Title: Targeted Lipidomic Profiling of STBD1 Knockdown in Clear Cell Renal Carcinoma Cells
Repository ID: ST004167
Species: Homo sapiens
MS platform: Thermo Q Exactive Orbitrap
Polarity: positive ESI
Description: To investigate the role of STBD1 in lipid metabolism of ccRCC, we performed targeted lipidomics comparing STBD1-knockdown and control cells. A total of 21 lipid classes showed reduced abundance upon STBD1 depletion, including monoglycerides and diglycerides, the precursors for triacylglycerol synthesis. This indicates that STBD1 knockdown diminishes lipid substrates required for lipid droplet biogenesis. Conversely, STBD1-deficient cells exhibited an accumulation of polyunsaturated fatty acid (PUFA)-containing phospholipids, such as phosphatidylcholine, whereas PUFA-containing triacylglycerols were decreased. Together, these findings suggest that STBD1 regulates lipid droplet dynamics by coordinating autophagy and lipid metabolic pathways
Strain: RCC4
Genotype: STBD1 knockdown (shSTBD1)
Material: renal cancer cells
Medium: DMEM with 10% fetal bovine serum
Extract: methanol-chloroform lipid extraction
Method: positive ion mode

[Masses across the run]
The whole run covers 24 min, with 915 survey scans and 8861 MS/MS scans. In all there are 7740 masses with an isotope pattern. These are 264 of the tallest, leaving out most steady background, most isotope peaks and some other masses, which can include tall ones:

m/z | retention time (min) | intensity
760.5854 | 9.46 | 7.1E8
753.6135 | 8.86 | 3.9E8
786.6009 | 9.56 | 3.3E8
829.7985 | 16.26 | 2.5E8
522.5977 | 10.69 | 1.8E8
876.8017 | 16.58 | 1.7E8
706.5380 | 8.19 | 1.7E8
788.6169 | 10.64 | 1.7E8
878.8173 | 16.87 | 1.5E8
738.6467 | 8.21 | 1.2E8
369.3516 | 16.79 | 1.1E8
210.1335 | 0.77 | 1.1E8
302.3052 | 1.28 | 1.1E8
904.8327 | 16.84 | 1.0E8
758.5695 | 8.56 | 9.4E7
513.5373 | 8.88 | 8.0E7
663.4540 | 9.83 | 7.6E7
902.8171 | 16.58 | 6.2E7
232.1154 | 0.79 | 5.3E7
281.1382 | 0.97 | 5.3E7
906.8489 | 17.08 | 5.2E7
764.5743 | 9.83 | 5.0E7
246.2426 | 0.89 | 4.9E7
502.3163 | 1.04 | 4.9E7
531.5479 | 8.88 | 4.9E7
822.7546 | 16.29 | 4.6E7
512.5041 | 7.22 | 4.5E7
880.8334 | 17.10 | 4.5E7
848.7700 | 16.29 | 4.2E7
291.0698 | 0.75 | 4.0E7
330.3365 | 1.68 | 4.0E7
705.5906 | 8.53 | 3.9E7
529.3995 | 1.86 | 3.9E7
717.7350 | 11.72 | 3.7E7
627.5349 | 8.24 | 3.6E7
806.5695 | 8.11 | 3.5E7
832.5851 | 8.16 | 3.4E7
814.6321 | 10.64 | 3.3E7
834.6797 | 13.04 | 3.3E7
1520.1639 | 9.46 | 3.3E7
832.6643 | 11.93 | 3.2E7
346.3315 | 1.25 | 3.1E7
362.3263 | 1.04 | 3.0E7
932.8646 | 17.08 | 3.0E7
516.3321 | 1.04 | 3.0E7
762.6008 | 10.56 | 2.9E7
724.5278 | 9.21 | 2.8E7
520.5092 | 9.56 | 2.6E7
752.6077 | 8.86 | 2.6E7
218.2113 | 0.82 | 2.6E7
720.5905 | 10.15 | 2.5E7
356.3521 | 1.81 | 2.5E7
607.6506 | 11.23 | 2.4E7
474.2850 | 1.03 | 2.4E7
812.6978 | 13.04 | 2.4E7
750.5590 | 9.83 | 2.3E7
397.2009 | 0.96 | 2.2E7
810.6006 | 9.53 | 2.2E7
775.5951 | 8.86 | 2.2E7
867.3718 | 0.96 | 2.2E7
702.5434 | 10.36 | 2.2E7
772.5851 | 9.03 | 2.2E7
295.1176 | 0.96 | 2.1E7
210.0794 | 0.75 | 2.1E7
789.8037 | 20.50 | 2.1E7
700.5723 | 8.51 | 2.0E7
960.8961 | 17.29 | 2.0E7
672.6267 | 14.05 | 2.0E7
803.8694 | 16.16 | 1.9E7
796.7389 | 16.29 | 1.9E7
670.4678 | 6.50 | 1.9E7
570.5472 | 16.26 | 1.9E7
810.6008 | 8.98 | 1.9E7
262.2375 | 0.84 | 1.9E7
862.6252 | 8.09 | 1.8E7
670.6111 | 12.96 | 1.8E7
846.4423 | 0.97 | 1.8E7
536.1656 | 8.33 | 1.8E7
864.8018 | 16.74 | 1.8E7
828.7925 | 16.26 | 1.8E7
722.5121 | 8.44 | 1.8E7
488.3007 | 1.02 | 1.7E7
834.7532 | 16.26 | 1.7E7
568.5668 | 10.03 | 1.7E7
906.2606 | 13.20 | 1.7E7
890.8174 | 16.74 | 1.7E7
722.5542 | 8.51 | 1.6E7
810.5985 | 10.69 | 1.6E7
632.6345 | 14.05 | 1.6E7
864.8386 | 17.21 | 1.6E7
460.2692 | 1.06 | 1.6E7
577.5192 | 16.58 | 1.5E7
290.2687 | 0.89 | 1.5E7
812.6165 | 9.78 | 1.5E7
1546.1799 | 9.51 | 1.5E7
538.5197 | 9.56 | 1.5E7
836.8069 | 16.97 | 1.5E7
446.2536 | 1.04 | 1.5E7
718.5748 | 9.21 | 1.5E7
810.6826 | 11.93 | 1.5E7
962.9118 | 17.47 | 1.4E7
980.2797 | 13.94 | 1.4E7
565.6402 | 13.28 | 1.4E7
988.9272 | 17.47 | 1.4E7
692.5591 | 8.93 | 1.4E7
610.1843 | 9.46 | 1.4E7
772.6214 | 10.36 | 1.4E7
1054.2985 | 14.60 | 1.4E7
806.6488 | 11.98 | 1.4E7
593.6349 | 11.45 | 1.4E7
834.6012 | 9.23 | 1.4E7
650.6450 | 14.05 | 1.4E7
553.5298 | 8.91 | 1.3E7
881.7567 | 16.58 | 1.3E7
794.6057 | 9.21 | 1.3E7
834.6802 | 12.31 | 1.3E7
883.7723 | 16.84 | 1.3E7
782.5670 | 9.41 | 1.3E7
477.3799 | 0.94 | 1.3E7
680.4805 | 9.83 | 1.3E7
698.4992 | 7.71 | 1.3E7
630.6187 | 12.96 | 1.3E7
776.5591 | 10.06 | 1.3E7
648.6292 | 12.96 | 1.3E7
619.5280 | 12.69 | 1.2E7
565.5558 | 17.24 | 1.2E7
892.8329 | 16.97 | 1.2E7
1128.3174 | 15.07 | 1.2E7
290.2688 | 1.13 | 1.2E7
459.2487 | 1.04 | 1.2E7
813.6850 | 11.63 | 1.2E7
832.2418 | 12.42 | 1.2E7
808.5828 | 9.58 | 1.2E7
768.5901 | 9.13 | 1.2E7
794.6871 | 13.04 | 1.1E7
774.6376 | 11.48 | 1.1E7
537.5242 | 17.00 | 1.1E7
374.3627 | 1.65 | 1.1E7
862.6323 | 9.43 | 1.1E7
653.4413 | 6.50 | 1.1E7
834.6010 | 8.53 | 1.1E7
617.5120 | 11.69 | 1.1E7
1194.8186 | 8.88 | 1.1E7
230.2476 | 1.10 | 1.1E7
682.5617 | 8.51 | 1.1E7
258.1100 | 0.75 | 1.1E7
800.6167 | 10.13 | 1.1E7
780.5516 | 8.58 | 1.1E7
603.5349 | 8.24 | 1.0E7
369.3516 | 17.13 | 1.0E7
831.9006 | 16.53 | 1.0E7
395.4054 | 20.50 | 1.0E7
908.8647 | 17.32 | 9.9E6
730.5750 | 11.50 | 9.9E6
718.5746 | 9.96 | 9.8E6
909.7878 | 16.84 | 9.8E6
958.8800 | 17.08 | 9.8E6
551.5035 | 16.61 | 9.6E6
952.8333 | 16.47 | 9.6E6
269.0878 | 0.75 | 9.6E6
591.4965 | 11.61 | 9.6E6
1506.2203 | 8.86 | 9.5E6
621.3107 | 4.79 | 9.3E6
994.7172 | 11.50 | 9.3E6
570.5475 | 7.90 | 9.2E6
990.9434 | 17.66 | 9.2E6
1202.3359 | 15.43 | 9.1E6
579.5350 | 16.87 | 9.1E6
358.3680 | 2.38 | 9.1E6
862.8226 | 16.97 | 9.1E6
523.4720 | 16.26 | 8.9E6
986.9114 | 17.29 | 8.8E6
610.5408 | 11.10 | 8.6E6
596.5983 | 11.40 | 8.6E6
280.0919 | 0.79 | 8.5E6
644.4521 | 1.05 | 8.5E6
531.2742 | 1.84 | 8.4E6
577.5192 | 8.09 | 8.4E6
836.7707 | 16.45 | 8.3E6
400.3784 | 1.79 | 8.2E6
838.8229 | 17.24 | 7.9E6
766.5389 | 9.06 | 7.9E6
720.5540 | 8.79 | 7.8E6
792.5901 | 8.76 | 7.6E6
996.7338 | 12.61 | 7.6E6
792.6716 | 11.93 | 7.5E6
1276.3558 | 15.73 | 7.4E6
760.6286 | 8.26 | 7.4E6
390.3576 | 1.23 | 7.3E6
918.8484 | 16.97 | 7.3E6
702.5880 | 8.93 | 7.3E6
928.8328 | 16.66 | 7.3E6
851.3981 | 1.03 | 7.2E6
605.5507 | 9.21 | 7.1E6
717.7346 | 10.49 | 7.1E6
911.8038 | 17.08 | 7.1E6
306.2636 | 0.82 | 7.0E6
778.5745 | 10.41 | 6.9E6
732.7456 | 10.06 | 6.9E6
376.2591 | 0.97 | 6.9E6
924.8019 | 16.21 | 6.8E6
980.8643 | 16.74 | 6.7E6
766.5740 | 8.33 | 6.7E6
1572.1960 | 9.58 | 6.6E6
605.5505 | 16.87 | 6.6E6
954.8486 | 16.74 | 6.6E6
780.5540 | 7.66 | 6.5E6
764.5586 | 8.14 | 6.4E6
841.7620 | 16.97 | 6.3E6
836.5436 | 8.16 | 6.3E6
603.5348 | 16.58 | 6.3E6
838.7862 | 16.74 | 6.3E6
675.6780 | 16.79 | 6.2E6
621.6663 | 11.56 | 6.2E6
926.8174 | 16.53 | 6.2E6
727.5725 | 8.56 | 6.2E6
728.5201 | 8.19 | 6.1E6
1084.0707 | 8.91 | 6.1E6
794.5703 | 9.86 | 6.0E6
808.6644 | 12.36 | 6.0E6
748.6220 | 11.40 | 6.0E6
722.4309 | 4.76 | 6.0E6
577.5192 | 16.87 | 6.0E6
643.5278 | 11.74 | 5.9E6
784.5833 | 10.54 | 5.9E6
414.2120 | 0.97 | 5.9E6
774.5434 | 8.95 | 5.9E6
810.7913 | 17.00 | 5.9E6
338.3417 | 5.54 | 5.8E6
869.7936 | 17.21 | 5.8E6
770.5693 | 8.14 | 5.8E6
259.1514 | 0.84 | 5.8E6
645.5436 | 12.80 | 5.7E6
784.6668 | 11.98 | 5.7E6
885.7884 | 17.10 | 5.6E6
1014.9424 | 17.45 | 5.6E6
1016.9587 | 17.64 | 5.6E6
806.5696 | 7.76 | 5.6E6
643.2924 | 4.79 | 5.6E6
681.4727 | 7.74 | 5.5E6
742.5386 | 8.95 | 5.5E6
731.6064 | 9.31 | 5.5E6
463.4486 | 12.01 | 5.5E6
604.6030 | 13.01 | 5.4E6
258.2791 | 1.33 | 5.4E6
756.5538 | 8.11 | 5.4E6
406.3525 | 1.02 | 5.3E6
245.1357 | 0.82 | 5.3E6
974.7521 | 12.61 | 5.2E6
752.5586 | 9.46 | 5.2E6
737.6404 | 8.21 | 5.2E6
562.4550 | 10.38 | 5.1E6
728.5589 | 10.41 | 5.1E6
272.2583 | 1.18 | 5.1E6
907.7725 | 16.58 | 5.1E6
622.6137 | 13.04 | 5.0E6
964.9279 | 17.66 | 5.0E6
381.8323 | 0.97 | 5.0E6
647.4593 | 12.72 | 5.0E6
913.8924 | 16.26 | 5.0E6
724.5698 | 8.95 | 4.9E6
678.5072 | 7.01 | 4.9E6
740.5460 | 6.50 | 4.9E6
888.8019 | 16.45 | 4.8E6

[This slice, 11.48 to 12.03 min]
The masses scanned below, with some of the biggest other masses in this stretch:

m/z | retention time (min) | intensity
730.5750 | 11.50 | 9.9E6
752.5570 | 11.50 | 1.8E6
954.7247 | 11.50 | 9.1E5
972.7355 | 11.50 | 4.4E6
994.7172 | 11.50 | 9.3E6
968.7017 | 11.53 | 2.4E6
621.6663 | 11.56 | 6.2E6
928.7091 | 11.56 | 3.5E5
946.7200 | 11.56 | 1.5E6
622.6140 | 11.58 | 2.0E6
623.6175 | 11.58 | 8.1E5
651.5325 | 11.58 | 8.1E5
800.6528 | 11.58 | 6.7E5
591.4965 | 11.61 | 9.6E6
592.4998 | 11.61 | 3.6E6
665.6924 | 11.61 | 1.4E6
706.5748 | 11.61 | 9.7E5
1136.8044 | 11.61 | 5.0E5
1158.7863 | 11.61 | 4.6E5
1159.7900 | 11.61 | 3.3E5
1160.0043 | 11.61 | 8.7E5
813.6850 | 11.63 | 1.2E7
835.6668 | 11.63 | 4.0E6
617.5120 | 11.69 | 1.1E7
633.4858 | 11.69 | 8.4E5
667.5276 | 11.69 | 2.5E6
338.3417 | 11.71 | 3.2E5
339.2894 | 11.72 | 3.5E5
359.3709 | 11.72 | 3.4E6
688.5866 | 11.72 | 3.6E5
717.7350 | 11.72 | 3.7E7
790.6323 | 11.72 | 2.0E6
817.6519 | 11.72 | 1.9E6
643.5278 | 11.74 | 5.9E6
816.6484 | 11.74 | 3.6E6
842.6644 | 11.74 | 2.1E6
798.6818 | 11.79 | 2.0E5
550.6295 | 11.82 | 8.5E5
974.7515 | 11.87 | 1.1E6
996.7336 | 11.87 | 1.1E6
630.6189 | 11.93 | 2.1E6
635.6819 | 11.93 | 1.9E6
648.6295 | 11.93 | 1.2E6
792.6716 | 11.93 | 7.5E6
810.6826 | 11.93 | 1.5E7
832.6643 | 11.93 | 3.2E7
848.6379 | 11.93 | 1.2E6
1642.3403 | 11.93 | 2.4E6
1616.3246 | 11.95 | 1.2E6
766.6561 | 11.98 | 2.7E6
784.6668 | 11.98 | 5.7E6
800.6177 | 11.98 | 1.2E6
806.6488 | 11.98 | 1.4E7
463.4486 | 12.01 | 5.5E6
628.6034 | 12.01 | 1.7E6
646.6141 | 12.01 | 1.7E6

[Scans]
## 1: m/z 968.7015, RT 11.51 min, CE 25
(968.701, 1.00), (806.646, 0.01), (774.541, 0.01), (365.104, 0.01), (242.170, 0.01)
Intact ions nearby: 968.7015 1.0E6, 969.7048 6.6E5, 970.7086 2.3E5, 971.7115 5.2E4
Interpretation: Probably Hex2Cer 40:1;O2, C52H99NO13, as [M+Na]+.
Peaks:
774.541: C41H76NO12+
968.701: C52H99NNaO13+ precursor

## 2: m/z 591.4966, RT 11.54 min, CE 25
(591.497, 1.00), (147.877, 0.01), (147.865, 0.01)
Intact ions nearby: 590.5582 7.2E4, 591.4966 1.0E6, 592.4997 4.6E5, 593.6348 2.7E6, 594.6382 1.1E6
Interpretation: The ion is C35H68NaO5+. A better scan would help confirm this.

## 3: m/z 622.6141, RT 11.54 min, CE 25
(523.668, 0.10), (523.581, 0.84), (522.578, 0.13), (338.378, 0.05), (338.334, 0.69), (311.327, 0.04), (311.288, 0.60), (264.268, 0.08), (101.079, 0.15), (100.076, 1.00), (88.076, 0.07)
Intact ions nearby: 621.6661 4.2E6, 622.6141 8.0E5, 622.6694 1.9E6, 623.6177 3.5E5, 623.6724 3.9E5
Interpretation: Tentative composition C40H80NO3+. The spectrum may be mixed.

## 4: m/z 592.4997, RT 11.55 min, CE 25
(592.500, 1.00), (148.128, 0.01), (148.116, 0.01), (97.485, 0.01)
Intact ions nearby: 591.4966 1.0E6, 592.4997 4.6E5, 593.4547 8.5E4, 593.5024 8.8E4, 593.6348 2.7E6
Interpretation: Tentative composition C35H68NaO5+. The selected precursor is its M+1 isotope peak.

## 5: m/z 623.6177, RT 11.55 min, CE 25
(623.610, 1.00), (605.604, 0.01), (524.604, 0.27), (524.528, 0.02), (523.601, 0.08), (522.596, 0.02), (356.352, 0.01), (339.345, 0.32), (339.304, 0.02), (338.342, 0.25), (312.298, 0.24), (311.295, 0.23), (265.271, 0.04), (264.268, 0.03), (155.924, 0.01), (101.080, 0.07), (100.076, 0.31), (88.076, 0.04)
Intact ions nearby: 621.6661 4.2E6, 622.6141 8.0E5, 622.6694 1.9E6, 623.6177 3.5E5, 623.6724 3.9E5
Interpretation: Tentative composition C40H80NO3+. The selected precursor is its M+1 isotope peak. The spectrum may be mixed.

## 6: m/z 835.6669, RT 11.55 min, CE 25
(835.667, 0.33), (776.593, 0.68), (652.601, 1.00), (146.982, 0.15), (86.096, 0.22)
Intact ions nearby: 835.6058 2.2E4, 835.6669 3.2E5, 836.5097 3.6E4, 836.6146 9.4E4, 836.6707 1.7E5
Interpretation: The ion is C47H93N2NaO6P+.

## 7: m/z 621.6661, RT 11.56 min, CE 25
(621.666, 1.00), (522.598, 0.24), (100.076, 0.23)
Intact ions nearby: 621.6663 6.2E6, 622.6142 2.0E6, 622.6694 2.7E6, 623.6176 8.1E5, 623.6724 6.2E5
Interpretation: Tentative composition C41H85N2O+.

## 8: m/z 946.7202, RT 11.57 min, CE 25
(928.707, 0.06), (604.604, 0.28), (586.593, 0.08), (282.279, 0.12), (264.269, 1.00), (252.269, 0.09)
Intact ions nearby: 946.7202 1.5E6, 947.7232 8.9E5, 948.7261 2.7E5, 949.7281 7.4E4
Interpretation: Appears at about the same time as scan 1, and the two masses fit one molecule, C52H99NO13, as [M+Na]+ there and [M+H]+ here. So this ion is probably C52H100NO13+.

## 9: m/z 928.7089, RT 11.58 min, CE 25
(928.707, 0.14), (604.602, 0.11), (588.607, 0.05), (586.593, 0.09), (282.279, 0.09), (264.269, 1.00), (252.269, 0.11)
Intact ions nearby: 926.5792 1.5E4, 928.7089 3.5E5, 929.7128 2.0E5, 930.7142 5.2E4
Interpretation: The ion is C52H98NO12+.

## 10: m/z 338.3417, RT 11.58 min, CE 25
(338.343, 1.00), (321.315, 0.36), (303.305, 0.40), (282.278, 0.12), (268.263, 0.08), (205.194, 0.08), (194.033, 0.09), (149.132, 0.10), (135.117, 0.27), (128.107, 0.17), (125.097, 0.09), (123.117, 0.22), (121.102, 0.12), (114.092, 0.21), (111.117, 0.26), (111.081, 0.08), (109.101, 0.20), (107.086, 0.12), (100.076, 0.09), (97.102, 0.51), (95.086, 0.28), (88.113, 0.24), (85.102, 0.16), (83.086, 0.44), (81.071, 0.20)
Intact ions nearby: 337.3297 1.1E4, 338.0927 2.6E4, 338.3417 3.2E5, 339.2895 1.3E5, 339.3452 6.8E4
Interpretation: Probably FA 22:1 amide, C22H43NO, as [M+H]+.
Peaks:
81.071: C6H9+
83.086: C6H11+
85.102: C6H13+
88.113: C5H14N+
95.086: C7H11+
97.102: C7H13+
100.076: C5H10NO+
107.086: C8H11+
109.101: C8H13+
111.081: C7H11O+
111.117: C8H15+
114.092: C6H12NO+
121.102: C9H13+
123.117: C9H15+
125.097: C8H13O+
128.107: C7H14NO+
135.117: C10H15+
338.343: C22H44NO+ precursor

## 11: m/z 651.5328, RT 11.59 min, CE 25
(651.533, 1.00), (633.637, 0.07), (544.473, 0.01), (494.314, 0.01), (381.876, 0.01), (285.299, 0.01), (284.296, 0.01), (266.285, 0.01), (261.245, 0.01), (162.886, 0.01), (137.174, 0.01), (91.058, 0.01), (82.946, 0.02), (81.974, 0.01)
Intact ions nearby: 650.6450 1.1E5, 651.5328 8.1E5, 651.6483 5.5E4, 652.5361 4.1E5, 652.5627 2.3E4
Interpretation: Likely inorganic or metal-containing ion.

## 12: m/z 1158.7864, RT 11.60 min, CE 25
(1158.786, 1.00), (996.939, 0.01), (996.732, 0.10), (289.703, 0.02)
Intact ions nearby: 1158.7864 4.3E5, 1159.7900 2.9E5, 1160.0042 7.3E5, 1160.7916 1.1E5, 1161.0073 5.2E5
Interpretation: Tentative composition C60H113NNaO18+.

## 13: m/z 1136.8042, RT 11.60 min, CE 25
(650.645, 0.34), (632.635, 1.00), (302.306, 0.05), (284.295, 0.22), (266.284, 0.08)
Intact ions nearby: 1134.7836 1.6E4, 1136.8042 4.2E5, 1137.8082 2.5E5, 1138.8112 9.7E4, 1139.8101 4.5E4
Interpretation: The ion is C60H114NO18+.

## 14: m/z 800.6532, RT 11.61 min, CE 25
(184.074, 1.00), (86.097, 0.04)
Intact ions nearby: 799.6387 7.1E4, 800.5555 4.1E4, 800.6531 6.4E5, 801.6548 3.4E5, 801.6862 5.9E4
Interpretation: Probably PC O-38:2, C46H90NO7P, as [M+H]+.
Peaks:
86.097: C5H12N+
184.074: C5H15NO4P+

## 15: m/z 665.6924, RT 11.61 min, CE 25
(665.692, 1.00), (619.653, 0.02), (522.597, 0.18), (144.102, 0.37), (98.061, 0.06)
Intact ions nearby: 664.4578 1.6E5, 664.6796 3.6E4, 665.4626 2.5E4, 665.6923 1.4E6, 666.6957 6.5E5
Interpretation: Small ions: 144.102 C7H14NO2+, 98.061 C5H8NO+. No formula scored well. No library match.

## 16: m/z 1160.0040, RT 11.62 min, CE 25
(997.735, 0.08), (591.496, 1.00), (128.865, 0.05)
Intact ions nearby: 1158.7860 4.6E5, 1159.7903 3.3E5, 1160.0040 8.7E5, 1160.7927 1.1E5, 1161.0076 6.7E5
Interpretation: Tentative composition C70H136NaO10+. Much of the strong signal is not assigned to this ion.

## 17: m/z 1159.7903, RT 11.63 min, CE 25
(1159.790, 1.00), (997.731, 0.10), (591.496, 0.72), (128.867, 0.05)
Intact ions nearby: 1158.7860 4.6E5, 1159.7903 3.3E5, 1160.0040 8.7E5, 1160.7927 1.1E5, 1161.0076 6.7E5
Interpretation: Tentative composition C60H113NNaO18+. The selected precursor is its M+1 isotope peak. The spectrum may be mixed.

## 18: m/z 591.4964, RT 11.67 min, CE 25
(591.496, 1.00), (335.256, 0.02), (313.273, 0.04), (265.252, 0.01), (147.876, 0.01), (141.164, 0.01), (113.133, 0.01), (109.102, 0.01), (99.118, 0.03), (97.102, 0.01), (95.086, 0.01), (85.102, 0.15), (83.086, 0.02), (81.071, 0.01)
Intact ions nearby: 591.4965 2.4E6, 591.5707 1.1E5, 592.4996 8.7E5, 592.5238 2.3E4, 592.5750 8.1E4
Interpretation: Tentative composition C35H68NaO5+.
Peaks:
81.071: C6H9+
83.086: C6H11+
85.102: C6H13+
95.086: C7H11+
97.102: C7H13+
99.118: C7H15+
109.102: C8H13+
113.133: C8H17+
141.164: C10H21+
265.252: C16H34NaO+
591.496: C35H68NaO5+ precursor

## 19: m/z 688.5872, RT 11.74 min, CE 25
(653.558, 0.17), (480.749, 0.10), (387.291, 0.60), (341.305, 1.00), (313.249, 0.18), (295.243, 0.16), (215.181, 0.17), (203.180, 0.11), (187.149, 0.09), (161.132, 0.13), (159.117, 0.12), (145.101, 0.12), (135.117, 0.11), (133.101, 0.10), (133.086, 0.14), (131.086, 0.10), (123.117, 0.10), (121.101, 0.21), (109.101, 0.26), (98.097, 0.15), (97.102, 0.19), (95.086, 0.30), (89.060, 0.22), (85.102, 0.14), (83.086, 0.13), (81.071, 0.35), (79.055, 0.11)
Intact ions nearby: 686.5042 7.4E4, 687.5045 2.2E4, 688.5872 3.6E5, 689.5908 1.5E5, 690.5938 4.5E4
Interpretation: The ion is C43H78NO5+.
Peaks:
79.055: C6H7+
81.071: C6H9+
83.086: C6H11+
85.102: C6H13+
95.086: C7H11+
97.102: C7H13+
109.101: C8H13+
121.101: C9H13+
123.117: C9H15+
131.086: C10H11+
133.101: C10H13+
135.117: C10H15+
159.117: C12H15+
161.132: C12H17+
187.149: C14H19+
203.180: C15H23+
215.181: C16H23+
295.243: C22H31+
387.291: C25H39O3+

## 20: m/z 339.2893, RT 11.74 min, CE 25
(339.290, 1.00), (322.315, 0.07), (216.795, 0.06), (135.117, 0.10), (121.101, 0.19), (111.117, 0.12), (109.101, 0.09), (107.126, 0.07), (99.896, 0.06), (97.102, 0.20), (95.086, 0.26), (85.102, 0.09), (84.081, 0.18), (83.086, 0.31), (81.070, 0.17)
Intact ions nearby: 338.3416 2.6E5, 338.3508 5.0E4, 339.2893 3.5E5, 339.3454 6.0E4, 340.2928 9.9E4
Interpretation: Small ions: 135.117 C10H15+, 109.101 C8H13+, 97.102 C7H13+, 95.086 C7H11+, 85.102 C6H13+, 84.081 C5H10N+, 83.086 C6H11+, 81.070 C6H9+. Possible markers: 84.081 (lysine or pipecolate immonium). No formula scored well. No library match.

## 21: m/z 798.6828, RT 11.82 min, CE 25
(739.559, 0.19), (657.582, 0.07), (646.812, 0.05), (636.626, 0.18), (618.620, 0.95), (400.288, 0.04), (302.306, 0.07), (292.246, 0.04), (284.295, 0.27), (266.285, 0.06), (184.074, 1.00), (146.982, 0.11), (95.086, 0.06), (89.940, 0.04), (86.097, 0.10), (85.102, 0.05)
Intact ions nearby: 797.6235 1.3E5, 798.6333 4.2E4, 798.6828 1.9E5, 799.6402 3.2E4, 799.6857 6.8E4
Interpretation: Small ions: 95.086 C7H11+, 86.097 C5H12N+. No formula scored well. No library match.

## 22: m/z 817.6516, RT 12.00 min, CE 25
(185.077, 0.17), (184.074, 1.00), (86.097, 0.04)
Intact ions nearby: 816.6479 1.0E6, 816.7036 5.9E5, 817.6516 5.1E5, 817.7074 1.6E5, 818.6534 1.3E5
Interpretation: Lipid PC 38:1 (C46H90NO8P, [M+H]+); chains and positions are not fixed. The selected precursor is its M+1 isotope peak.

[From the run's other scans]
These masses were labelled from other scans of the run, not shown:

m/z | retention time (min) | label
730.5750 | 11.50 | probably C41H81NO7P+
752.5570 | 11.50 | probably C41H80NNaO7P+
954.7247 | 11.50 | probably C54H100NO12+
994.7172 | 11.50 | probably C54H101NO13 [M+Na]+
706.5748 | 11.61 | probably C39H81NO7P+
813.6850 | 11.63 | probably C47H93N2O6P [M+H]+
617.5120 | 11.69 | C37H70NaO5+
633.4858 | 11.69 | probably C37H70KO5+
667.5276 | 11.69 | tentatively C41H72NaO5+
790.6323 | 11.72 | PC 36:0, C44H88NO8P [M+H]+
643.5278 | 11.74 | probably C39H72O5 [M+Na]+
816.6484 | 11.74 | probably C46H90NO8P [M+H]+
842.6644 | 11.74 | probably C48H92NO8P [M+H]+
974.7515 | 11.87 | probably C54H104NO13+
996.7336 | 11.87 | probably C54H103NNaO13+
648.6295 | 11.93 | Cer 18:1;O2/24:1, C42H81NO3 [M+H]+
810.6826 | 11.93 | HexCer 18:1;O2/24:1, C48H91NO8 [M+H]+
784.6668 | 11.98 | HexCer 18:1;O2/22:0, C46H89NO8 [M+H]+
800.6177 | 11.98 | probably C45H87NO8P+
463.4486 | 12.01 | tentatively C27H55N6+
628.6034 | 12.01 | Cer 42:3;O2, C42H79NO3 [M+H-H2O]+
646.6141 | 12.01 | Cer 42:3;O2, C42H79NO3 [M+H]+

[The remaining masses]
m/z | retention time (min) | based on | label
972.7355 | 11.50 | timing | probably [M+H]+ of the molecule that gives 994.7172 (C54H101NO13)
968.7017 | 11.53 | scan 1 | likely Hex2Cer 40:1;O2, C52H99NO13 [M+Na]+
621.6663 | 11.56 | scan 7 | tentatively C41H85N2O+
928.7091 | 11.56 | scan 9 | probably C52H98NO12+
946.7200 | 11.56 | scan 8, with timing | probably [M+H]+ of the molecule that gives 968.7017 (likely Hex2Cer 40:1;O2)
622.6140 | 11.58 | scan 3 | tentatively C40H80NO3+ (the spectrum may be mixed)
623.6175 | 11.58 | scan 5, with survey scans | probably an isotope peak of 622.6140
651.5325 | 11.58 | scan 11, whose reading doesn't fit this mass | unlabelled
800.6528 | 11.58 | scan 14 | likely PC O-38:2, C46H90NO7P [M+H]+
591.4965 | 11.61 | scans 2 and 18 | probably C35H68NaO5+
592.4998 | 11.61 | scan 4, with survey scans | probably an isotope peak of 591.4965
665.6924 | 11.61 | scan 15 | unlabelled
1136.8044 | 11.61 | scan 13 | probably C60H114NO18+
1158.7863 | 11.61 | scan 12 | tentatively C60H113NNaO18+
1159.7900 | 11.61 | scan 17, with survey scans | probably an isotope peak of 1158.7863
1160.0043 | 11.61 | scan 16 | tentatively C70H136NaO10+ (the spectrum may be mixed)
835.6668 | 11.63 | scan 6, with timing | probably [M+Na]+ of the molecule that gives 813.6850 (C47H93N2O6P)
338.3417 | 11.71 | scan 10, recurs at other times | likely FA 22:1 amide, C22H43NO [M+H]+, usually a lab contaminant (perhaps background, or a peak's tail)
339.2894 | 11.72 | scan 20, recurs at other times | unlabelled (perhaps background, or a peak's tail)
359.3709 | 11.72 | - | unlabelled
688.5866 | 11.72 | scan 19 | C43H78NO5+
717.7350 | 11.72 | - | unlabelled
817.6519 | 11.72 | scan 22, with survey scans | probably an isotope peak of 816.6484
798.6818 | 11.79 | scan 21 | unlabelled
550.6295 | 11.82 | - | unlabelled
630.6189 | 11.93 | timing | probably [M+H-H2O]+ of the molecule that gives 648.6295 (Cer 18:1;O2/24:1)
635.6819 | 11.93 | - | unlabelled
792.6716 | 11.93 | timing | probably [M+H-H2O]+ of the molecule that gives 810.6826 (HexCer 18:1;O2/24:1)
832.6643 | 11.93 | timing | probably [M+Na]+ of the molecule that gives 810.6826 (HexCer 18:1;O2/24:1)
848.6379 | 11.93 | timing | probably [M+K]+ of the molecule that gives 810.6826 (HexCer 18:1;O2/24:1)
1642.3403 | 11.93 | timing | probably [2M+Na]+ of the molecule that gives 810.6826 (HexCer 18:1;O2/24:1)
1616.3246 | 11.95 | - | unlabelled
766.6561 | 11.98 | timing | probably [M+H-H2O]+ of the molecule that gives 784.6668 (HexCer 18:1;O2/22:0)
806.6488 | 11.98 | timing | probably [M+Na]+ of the molecule that gives 784.6668 (HexCer 18:1;O2/22:0)

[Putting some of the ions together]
- At 11.50 min, 2 masses probably come from one molecule, C54H101NO13: 994.7172 [M+Na]+ and 972.7355 [M+H]+.
- At 11.53 min, 2 masses probably come from one molecule, likely Hex2Cer 40:1;O2 (C52H99NO13): 968.7017 [M+Na]+ and 946.7200 [M+H]+.
- At 11.63 min, 2 masses probably come from one molecule, C47H93N2O6P: 813.6850 [M+H]+ and 835.6668 [M+Na]+.
- At 11.93 min, 5 masses probably come from one molecule, HexCer 18:1;O2/24:1 (C48H91NO8): 810.6826 [M+H]+, 832.6643 [M+Na]+, 848.6379 [M+K]+, 792.6716 [M+H-H2O]+ and 1642.3403 [2M+Na]+.
- At 11.93 min, 2 masses probably come from one molecule, Cer 18:1;O2/24:1 (C42H81NO3): 648.6295 [M+H]+ and 630.6189 [M+H-H2O]+.
- At 11.98 min, 3 masses probably come from one molecule, HexCer 18:1;O2/22:0 (C46H89NO8): 784.6668 [M+H]+, 806.6488 [M+Na]+ and 766.6561 [M+H-H2O]+.